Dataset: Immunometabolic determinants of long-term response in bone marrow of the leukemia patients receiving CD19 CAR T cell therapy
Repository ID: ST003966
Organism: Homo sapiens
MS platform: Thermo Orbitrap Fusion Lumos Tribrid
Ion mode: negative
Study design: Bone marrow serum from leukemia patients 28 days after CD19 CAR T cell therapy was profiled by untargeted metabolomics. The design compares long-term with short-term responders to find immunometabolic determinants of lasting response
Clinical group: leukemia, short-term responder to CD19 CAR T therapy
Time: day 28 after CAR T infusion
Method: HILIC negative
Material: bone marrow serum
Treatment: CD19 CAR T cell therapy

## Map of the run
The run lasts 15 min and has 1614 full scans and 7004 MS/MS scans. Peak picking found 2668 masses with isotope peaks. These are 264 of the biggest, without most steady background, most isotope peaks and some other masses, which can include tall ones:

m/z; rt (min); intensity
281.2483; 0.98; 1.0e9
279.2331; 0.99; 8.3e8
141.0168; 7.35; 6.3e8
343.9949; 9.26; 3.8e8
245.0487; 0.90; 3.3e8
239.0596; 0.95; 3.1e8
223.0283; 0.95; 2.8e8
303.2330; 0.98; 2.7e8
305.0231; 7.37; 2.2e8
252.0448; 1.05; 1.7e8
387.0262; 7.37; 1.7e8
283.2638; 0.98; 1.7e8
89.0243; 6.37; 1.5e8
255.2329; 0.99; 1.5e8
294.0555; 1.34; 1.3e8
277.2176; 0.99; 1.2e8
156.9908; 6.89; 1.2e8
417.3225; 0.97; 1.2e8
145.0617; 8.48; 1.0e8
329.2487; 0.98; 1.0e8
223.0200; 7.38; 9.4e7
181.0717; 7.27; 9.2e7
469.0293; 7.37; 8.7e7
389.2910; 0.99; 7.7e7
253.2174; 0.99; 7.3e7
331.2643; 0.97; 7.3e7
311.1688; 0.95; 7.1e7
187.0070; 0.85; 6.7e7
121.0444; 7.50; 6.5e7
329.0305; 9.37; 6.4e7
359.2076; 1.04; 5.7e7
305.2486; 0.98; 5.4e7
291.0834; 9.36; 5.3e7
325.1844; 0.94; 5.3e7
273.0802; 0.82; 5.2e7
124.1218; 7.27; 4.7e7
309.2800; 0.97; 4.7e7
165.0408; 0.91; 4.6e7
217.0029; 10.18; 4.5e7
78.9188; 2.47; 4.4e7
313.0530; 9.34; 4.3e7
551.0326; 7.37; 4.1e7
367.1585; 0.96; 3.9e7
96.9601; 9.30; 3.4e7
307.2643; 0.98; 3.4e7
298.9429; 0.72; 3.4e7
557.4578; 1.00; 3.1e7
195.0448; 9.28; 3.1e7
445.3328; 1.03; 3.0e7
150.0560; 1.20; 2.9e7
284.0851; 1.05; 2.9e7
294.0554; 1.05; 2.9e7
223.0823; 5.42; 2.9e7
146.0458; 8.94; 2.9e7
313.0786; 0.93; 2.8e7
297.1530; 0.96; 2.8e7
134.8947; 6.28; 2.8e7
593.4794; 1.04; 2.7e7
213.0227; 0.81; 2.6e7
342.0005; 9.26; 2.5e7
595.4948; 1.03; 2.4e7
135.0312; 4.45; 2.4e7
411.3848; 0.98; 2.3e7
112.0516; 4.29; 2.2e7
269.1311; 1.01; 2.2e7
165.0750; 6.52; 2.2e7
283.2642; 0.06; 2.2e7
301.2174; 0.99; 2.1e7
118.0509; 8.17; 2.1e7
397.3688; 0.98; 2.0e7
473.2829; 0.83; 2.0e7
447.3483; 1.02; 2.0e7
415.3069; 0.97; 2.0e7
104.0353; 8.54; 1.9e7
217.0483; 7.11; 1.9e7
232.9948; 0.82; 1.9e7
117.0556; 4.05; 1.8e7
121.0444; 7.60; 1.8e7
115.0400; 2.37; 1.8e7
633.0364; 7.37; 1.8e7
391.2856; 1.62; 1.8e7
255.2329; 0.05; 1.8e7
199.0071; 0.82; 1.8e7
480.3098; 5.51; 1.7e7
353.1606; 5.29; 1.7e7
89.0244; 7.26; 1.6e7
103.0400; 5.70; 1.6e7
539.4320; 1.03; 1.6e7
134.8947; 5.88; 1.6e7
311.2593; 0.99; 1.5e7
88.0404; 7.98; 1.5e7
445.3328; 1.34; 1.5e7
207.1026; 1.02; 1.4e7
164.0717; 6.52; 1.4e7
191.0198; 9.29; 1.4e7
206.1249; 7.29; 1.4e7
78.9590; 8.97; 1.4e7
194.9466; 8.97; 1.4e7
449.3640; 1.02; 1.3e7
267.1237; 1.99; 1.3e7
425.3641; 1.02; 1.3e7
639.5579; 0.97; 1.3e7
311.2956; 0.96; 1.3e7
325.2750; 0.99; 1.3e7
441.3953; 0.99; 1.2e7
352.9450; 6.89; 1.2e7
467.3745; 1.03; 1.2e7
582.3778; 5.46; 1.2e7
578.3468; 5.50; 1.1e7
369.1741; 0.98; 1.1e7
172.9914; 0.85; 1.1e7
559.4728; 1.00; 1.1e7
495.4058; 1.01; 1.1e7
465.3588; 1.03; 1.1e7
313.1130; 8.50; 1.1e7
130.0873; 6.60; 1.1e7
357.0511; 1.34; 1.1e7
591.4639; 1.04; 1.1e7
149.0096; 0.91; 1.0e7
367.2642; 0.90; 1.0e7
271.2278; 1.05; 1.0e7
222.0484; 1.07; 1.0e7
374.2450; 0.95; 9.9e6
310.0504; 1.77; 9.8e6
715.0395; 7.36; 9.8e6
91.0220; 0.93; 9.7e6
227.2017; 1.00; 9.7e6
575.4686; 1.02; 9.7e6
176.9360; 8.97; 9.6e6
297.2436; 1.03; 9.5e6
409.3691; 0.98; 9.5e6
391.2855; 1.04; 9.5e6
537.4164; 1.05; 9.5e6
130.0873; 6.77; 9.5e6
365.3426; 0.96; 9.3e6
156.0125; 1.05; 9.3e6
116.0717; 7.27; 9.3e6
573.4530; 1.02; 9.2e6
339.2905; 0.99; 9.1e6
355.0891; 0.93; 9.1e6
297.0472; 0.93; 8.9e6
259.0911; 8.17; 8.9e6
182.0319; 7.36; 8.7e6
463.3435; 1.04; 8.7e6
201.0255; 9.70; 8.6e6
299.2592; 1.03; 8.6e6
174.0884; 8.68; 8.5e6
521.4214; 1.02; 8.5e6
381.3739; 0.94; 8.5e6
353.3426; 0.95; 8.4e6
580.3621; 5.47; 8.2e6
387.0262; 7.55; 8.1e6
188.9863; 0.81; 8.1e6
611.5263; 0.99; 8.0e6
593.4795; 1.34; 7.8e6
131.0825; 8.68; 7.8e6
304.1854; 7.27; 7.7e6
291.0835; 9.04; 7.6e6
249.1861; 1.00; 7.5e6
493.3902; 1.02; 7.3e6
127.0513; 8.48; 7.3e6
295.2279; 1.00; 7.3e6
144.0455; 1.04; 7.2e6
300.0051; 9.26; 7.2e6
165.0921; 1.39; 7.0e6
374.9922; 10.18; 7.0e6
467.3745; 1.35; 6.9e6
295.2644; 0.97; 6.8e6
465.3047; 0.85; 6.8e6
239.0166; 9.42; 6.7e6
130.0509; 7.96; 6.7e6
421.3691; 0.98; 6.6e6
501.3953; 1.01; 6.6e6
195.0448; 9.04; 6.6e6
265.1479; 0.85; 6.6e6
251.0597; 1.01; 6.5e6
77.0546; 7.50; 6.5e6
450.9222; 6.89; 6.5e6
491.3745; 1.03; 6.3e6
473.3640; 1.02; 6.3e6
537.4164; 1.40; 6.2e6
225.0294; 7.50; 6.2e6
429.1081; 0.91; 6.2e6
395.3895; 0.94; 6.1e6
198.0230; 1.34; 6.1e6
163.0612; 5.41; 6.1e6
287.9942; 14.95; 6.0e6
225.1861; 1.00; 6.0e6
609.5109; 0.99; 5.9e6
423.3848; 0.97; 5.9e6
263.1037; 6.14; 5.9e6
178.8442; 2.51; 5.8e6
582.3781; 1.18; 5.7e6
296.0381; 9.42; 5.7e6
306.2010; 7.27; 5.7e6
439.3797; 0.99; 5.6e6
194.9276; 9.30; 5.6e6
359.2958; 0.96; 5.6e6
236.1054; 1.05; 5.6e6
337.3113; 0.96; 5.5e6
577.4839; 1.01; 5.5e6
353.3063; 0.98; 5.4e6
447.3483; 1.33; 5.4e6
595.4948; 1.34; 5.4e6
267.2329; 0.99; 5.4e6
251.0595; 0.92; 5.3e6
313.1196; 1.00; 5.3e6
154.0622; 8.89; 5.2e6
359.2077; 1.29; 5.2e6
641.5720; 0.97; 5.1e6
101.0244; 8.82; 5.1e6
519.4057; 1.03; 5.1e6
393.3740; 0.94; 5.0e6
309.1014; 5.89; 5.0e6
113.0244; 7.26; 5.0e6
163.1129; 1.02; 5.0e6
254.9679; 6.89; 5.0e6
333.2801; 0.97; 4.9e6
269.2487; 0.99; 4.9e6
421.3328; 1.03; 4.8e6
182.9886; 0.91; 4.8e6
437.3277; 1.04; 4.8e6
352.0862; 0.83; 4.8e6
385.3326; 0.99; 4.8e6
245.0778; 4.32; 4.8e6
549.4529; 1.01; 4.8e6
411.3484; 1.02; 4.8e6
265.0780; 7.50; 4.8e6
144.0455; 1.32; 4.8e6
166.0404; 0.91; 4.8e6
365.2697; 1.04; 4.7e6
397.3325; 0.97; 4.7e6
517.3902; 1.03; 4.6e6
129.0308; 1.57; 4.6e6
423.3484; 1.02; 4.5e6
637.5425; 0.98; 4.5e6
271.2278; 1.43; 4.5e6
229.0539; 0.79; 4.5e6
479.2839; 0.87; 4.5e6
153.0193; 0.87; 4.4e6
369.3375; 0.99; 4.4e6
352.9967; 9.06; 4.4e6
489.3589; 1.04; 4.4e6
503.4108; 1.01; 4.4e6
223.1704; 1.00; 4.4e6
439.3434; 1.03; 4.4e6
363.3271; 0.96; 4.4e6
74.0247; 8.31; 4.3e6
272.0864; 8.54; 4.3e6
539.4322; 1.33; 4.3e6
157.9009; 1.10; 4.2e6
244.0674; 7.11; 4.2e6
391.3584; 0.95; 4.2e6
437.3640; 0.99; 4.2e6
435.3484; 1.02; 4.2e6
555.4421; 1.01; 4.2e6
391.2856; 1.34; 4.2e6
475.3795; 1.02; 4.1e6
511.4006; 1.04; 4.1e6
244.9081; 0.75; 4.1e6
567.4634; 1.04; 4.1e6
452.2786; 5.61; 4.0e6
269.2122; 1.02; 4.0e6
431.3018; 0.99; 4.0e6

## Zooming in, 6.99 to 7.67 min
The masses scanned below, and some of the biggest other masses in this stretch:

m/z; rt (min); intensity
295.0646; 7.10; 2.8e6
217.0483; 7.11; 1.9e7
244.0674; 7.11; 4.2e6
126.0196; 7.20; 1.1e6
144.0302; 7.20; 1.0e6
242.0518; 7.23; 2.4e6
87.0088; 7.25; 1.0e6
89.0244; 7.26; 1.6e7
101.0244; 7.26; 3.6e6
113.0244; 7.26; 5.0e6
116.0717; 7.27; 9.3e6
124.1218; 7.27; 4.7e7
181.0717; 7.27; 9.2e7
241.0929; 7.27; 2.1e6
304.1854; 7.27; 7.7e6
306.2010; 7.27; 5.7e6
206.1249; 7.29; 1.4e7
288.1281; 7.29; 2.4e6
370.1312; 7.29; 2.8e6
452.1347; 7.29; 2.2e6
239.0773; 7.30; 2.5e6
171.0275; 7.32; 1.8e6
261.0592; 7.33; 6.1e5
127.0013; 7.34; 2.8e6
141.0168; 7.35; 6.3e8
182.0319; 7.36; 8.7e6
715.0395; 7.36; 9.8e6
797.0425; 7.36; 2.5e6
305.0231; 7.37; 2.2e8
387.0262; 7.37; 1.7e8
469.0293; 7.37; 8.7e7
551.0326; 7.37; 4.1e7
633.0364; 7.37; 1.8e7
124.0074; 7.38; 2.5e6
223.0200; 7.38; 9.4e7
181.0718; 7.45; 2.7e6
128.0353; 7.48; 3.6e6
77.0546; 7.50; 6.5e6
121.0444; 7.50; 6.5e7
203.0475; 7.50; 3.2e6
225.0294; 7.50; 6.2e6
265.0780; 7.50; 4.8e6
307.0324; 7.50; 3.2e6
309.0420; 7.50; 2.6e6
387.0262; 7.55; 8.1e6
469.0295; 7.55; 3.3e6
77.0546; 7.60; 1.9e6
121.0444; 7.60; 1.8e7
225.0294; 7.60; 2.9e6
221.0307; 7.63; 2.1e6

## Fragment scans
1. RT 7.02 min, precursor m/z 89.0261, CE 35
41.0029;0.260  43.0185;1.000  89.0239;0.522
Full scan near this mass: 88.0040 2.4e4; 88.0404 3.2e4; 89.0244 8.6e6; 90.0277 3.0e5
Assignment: Composition C3H5O3-; not identified further.
Peak assignments:
  89.0239 C3H5O3- (precursor)
  43.0185 C2H3O-
  41.0029 C2HO-

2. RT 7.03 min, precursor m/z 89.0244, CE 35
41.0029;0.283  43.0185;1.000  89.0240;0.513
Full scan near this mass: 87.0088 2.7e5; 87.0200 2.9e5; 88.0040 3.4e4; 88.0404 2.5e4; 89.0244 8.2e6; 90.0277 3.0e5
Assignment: Composition C3H5O3-; not identified further. May be an in-source fragment.
Peak assignments:
  89.0240 C3H5O3- (precursor)
  43.0185 C2H3O-
  41.0029 C2HO-

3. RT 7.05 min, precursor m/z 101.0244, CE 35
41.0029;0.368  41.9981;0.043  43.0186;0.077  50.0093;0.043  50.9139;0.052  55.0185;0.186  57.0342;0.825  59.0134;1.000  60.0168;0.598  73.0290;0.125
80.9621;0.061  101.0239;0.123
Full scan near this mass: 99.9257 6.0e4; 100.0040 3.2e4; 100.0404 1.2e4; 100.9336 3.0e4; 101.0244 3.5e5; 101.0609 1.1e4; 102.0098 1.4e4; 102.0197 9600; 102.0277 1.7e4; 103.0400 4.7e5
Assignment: Composition C4H5O3-; not identified further. May be an in-source fragment.
Peak assignments:
  101.0239 C4H5O3- (precursor)
  73.0290 C3H5O2-
  59.0134 C2H3O2-
  57.0342 C3H5O-
  55.0185 C3H3O-
  43.0186 C2H3O-
  41.0029 C2HO-

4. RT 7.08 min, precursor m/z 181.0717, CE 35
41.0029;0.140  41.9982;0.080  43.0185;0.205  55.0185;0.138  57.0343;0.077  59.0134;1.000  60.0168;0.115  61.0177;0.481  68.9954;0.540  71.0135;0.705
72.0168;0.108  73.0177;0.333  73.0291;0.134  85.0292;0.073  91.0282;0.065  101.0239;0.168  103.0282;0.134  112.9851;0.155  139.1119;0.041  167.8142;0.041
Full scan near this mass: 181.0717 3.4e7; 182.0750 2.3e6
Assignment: Likely formula C6H14O6 ([M-H]-, ion C6H13O6-). Class: Organooxygen compounds.
Peak assignments:
  101.0239 C4H5O3-
  85.0292 C4H5O2-
  73.0291 C3H5O2-
  71.0135 C3H3O2-
  59.0134 C2H3O2-
  57.0343 C3H5O-
  55.0185 C3H3O-
  43.0185 C2H3O-
  41.0029 C2HO-
Chance of each structure for C6H14O6 [M-H]-:
  Mannitol, OCC(O)C(O)C(O)C(O)CO (0.43)
  3-[(1S)-1,2-dihydroxyethoxy]butane-1,2,4-triol, OCC(O)OC(CO)C(O)CO (0.03)
  OCOCC(O)C(O)C(O)CO (0.03)
  something else (0.51)

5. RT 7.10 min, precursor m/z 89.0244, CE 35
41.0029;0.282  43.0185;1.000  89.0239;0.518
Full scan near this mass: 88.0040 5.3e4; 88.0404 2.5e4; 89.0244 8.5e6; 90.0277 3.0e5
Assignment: Composition C3H5O3-; not identified further. May be an in-source fragment.
Peak assignments:
  89.0239 C3H5O3- (precursor)
  43.0185 C2H3O-
  41.0029 C2HO-

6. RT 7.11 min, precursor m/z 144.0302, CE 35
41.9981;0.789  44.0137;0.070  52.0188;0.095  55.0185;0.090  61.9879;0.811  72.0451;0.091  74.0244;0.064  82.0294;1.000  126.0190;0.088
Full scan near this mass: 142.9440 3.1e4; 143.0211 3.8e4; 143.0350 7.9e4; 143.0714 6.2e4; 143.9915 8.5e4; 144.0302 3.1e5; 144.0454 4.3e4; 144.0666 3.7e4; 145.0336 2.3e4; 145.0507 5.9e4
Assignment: Composition C5H6NO4-; not identified further.
Peak assignments:
  126.0190 C5H4NO3-
  82.0294 C4H4NO-
  74.0244 C2H4NO2-
  72.0451 C3H6NO-
  55.0185 C3H3O-
  52.0188 C3H2N-
  44.0137 CH2NO-
  41.9981 CNO-

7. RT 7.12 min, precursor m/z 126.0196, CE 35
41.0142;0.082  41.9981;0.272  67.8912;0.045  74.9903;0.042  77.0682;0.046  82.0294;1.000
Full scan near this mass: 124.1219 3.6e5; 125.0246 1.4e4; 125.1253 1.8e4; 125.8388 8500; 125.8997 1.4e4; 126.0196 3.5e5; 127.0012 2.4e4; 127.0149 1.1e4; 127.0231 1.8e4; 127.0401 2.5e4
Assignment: Likely formula C5H5NO3 ([M-H]-, ion C5H4NO3-).
Peak assignments:
  82.0294 C4H4NO-
  41.9981 CNO-
Chance of each structure for C5H5NO3 [M-H]-:
  5-oxo-1,2-dihydropyrrole-3-carboxylic acid, O=C1C=C(C(=O)O)CN1 (0.24)
  1H-Pyrrole-2-carboxylic acid, 4,5-dihydro-5-oxo-, O=C1CC=C(C(=O)O)N1 (0.05)
  4-isocyanatobut-2-enoic acid, O=C=NCC=CC(=O)O (0.04)
  something else (0.67)

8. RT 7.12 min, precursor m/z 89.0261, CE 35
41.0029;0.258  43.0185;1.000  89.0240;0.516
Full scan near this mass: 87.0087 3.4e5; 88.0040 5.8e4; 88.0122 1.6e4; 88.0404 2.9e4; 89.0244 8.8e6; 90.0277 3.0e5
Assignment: Composition C3H5O3-; not identified further.
Peak assignments:
  89.0240 C3H5O3- (precursor)
  43.0185 C2H3O-
  41.0029 C2HO-

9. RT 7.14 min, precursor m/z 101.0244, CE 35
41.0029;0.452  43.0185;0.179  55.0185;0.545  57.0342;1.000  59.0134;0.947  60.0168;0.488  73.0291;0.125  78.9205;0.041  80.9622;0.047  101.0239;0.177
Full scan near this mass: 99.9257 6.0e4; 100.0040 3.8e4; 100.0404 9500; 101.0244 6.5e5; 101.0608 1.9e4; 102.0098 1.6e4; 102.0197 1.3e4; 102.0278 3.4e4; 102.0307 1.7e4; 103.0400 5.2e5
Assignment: Appears at about the same time as scan 4, which has this ion among its fragments, so it may be a piece formed before the scan. Without that clue: Composition C4H5O3-; not identified further. May be an in-source fragment.
Peak assignments:
  101.0239 C4H5O3- (precursor)
  73.0291 C3H5O2-
  59.0134 C2H3O2-
  57.0342 C3H5O-
  55.0185 C3H3O-
  43.0185 C2H3O-
  41.0029 C2HO-

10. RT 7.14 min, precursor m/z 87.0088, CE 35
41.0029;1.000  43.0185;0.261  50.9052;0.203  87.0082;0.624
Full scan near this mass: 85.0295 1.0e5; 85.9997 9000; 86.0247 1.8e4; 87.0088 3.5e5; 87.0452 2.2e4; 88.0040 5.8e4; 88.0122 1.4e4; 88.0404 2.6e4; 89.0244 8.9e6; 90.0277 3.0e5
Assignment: Composition C3H3O3-; not identified further.
Peak assignments:
  87.0082 C3H3O3- (precursor)
  43.0185 C2H3O-
  41.0029 C2HO-

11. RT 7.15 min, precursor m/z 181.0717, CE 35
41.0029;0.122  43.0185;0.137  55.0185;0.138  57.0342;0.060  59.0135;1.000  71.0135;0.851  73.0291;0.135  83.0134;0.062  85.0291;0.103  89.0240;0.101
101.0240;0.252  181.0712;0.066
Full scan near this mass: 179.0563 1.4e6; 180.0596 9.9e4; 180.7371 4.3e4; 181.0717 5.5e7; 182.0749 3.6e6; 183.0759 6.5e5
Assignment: Formula C6H14O6, ion [M-H]-. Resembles Mannitol (OCC(O)C(O)C(O)C(O)CO) but not peak for peak; possibly an isomer.
Peak assignments:
  181.0712 C6H13O6- (precursor)
  101.0240 C4H5O3-
  89.0240 C3H5O3-
  85.0291 C4H5O2-
  83.0134 C4H3O2-
  73.0291 C3H5O2-
  71.0135 C3H3O2-
  59.0135 C2H3O2-
  57.0342 C3H5O-
  55.0185 C3H3O-
  43.0185 C2H3O-
  41.0029 C2HO-

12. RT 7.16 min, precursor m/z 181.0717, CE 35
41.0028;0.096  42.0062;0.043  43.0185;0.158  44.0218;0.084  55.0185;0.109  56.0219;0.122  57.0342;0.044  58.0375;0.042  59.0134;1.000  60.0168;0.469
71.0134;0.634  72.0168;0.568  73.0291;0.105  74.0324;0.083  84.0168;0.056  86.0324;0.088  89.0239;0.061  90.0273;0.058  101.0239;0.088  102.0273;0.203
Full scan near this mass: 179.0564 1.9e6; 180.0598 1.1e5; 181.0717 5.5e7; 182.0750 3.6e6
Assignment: Composition C6H13O6-; not identified further. Class: Organooxygen compounds. May be an in-source fragment.
Peak assignments:
  101.0239 C4H5O3-
  89.0239 C3H5O3-
  73.0291 C3H5O2-
  71.0134 C3H3O2-
  59.0134 C2H3O2-
  57.0342 C3H5O-
  55.0185 C3H3O-
  43.0185 C2H3O-
  41.0028 C2HO-

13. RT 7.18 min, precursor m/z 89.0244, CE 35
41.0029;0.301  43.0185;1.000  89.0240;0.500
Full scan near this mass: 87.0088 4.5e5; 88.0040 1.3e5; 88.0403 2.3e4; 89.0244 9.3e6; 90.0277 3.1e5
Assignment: Composition C3H5O3-; not identified further. May be an in-source fragment.
Peak assignments:
  89.0240 C3H5O3- (precursor)
  43.0185 C2H3O-
  41.0029 C2HO-

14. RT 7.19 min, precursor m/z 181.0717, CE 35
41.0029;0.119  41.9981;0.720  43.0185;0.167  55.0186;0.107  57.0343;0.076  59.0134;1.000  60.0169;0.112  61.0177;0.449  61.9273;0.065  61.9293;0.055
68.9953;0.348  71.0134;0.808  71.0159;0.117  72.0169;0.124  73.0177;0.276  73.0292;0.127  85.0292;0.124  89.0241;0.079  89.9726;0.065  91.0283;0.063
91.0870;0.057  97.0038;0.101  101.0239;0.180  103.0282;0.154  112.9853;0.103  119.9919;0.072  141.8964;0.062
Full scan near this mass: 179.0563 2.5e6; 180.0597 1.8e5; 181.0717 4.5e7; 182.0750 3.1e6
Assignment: Composition C6H13O6-; not identified further. Class: Organooxygen compounds. May be an in-source fragment.
Peak assignments:
  101.0239 C4H5O3-
  89.0241 C3H5O3-
  85.0292 C4H5O2-
  73.0292 C3H5O2-
  71.0134 C3H3O2-
  59.0134 C2H3O2-
  57.0343 C3H5O-
  55.0186 C3H3O-
  43.0185 C2H3O-
  41.0029 C2HO-

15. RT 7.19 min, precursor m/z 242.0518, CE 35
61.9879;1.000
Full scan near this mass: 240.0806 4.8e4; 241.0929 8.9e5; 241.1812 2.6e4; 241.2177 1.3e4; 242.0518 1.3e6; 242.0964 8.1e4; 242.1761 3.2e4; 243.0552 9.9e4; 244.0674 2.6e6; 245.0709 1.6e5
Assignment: Composition C6H12NO9-; not identified further.

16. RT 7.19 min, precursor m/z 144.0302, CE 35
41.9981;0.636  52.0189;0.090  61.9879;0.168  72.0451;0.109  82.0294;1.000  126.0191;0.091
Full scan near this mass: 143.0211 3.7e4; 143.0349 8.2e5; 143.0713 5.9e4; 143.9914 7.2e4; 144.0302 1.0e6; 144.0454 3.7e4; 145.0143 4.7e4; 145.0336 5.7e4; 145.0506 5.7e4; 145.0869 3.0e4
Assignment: Composition C5H6NO4-; not identified further.
Peak assignments:
  126.0191 C5H4NO3-
  82.0294 C4H4NO-
  72.0451 C3H6NO-
  52.0189 C3H2N-
  41.9981 CNO-

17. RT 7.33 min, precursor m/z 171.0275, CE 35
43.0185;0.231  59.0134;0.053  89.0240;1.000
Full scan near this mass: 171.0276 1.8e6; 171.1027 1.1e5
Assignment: Composition C5H8NaO5-; not identified further. Another ion of the same compound would help confirm this.
Peak assignments:
  89.0240 C3H5O3-
  59.0134 C2H3O2-
  43.0185 C2H3O-

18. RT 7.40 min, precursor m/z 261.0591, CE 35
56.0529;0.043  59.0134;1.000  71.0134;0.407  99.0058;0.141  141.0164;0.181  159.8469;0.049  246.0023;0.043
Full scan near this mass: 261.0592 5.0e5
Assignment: Composition C8H14NaO8-; not identified further. Another ion of the same compound would help confirm this.
Peak assignments:
  141.0164 C4H6NaO4-
  99.0058 C2H4NaO3-
  71.0134 C3H3O2-
  59.0134 C2H3O2-

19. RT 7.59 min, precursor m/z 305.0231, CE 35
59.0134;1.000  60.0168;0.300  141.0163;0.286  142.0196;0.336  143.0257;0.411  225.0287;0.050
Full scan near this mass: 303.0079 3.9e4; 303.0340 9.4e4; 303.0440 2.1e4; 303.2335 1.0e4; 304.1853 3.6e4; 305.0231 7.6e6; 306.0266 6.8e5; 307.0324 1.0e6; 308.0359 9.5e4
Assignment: Probably not a sample metabolite as such: salt cluster ion, C8H12O8Na3-.

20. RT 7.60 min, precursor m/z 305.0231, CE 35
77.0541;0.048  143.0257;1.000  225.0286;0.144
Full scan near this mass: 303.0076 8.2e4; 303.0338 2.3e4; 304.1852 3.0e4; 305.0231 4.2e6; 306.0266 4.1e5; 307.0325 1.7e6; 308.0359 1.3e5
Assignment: Probably not a sample metabolite as such: salt cluster ion, C8H12O8Na3-. A better scan would help confirm this.

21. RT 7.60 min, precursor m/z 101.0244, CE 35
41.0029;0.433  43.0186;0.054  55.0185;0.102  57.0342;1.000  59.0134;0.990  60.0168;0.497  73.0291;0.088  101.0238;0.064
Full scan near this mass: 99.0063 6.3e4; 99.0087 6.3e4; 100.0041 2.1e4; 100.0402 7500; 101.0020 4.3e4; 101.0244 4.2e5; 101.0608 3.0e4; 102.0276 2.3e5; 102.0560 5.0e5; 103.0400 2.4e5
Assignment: This mass peaks at the same time as that of scan 11, which has this ion among its fragments, so it may be a piece formed before the scan. Without that clue: Losses from the precursor: C2H2O to 59.0134, CO2 to 57.0342, CH2O2 to 55.0185, C2H4O2 to 41.0029. Fragments with one fitting formula: 73.0291 C3H5O2-, 59.0134 C2H3O2-, 57.0342 C3H5O-, 55.0185 C3H3O-, 43.0186 C2H3O-, 41.0029 C2HO-.

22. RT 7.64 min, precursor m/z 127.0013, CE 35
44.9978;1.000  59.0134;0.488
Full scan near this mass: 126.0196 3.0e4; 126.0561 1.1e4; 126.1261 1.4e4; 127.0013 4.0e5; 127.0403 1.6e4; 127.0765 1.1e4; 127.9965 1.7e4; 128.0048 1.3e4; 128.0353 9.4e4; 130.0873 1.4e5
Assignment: Probably not a sample metabolite as such: salt cluster ion, C3H4O4Na-.

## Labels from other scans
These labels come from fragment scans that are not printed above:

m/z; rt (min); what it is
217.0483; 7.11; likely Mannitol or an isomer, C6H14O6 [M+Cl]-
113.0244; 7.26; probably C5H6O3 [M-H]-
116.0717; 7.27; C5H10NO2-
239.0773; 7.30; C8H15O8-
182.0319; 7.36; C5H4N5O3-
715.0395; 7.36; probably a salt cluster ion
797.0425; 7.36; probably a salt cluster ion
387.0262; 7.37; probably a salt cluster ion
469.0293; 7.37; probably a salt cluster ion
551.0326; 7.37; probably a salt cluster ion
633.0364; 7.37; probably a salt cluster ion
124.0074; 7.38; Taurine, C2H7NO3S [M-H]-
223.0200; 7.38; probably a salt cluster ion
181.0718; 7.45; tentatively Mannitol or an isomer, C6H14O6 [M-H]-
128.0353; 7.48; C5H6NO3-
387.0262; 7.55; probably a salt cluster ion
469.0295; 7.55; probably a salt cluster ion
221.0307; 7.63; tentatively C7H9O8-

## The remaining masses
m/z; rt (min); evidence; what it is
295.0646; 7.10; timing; probably [M+CF3COO]- of the molecule that gives 217.0483 (likely Mannitol or an isomer)
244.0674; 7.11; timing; probably [M+NO3]- of the molecule that gives 217.0483 (likely Mannitol or an isomer)
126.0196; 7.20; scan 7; probably C5H5NO3 [M-H]-
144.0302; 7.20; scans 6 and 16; C5H6NO4-
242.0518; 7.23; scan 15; C6H12NO9-
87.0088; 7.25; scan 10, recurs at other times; C3H3O3- (perhaps background, or a peak's tail)
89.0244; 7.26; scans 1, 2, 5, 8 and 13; C3H5O3-
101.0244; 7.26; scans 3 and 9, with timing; C4H5O3-, probably an in-source fragment of the molecule that gives 181.0717 (tentatively Mannitol or an isomer)
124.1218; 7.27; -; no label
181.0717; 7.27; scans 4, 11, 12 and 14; tentatively Mannitol or an isomer, C6H14O6 [M-H]-
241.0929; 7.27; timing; probably [M+CH3COO]- of the molecule that gives 181.0717 (tentatively Mannitol or an isomer)
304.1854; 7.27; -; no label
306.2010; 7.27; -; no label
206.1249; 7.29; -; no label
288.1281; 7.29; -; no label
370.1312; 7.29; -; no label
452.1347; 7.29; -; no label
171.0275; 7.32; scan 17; probably C5H8NaO5-
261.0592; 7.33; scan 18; probably C8H14NaO8-
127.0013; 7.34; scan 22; probably a salt cluster ion
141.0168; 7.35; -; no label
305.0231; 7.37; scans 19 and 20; probably a salt cluster ion
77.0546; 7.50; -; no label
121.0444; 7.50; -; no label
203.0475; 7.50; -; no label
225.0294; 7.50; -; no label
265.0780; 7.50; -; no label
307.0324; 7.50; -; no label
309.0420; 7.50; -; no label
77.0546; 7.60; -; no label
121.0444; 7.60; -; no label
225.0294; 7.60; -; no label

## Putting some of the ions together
- At 7.11 min, 3 masses probably come from one molecule, likely Mannitol or an isomer (C6H14O6): 217.0483 [M+Cl]-, 244.0674 [M+NO3]- and 295.0646 [M+CF3COO]-.
- At 7.27 min, 3 masses probably come from one molecule, tentatively Mannitol or an isomer (C6H14O6): 181.0717 [M-H]-, 241.0929 [M+CH3COO]- and 101.0244 fragment.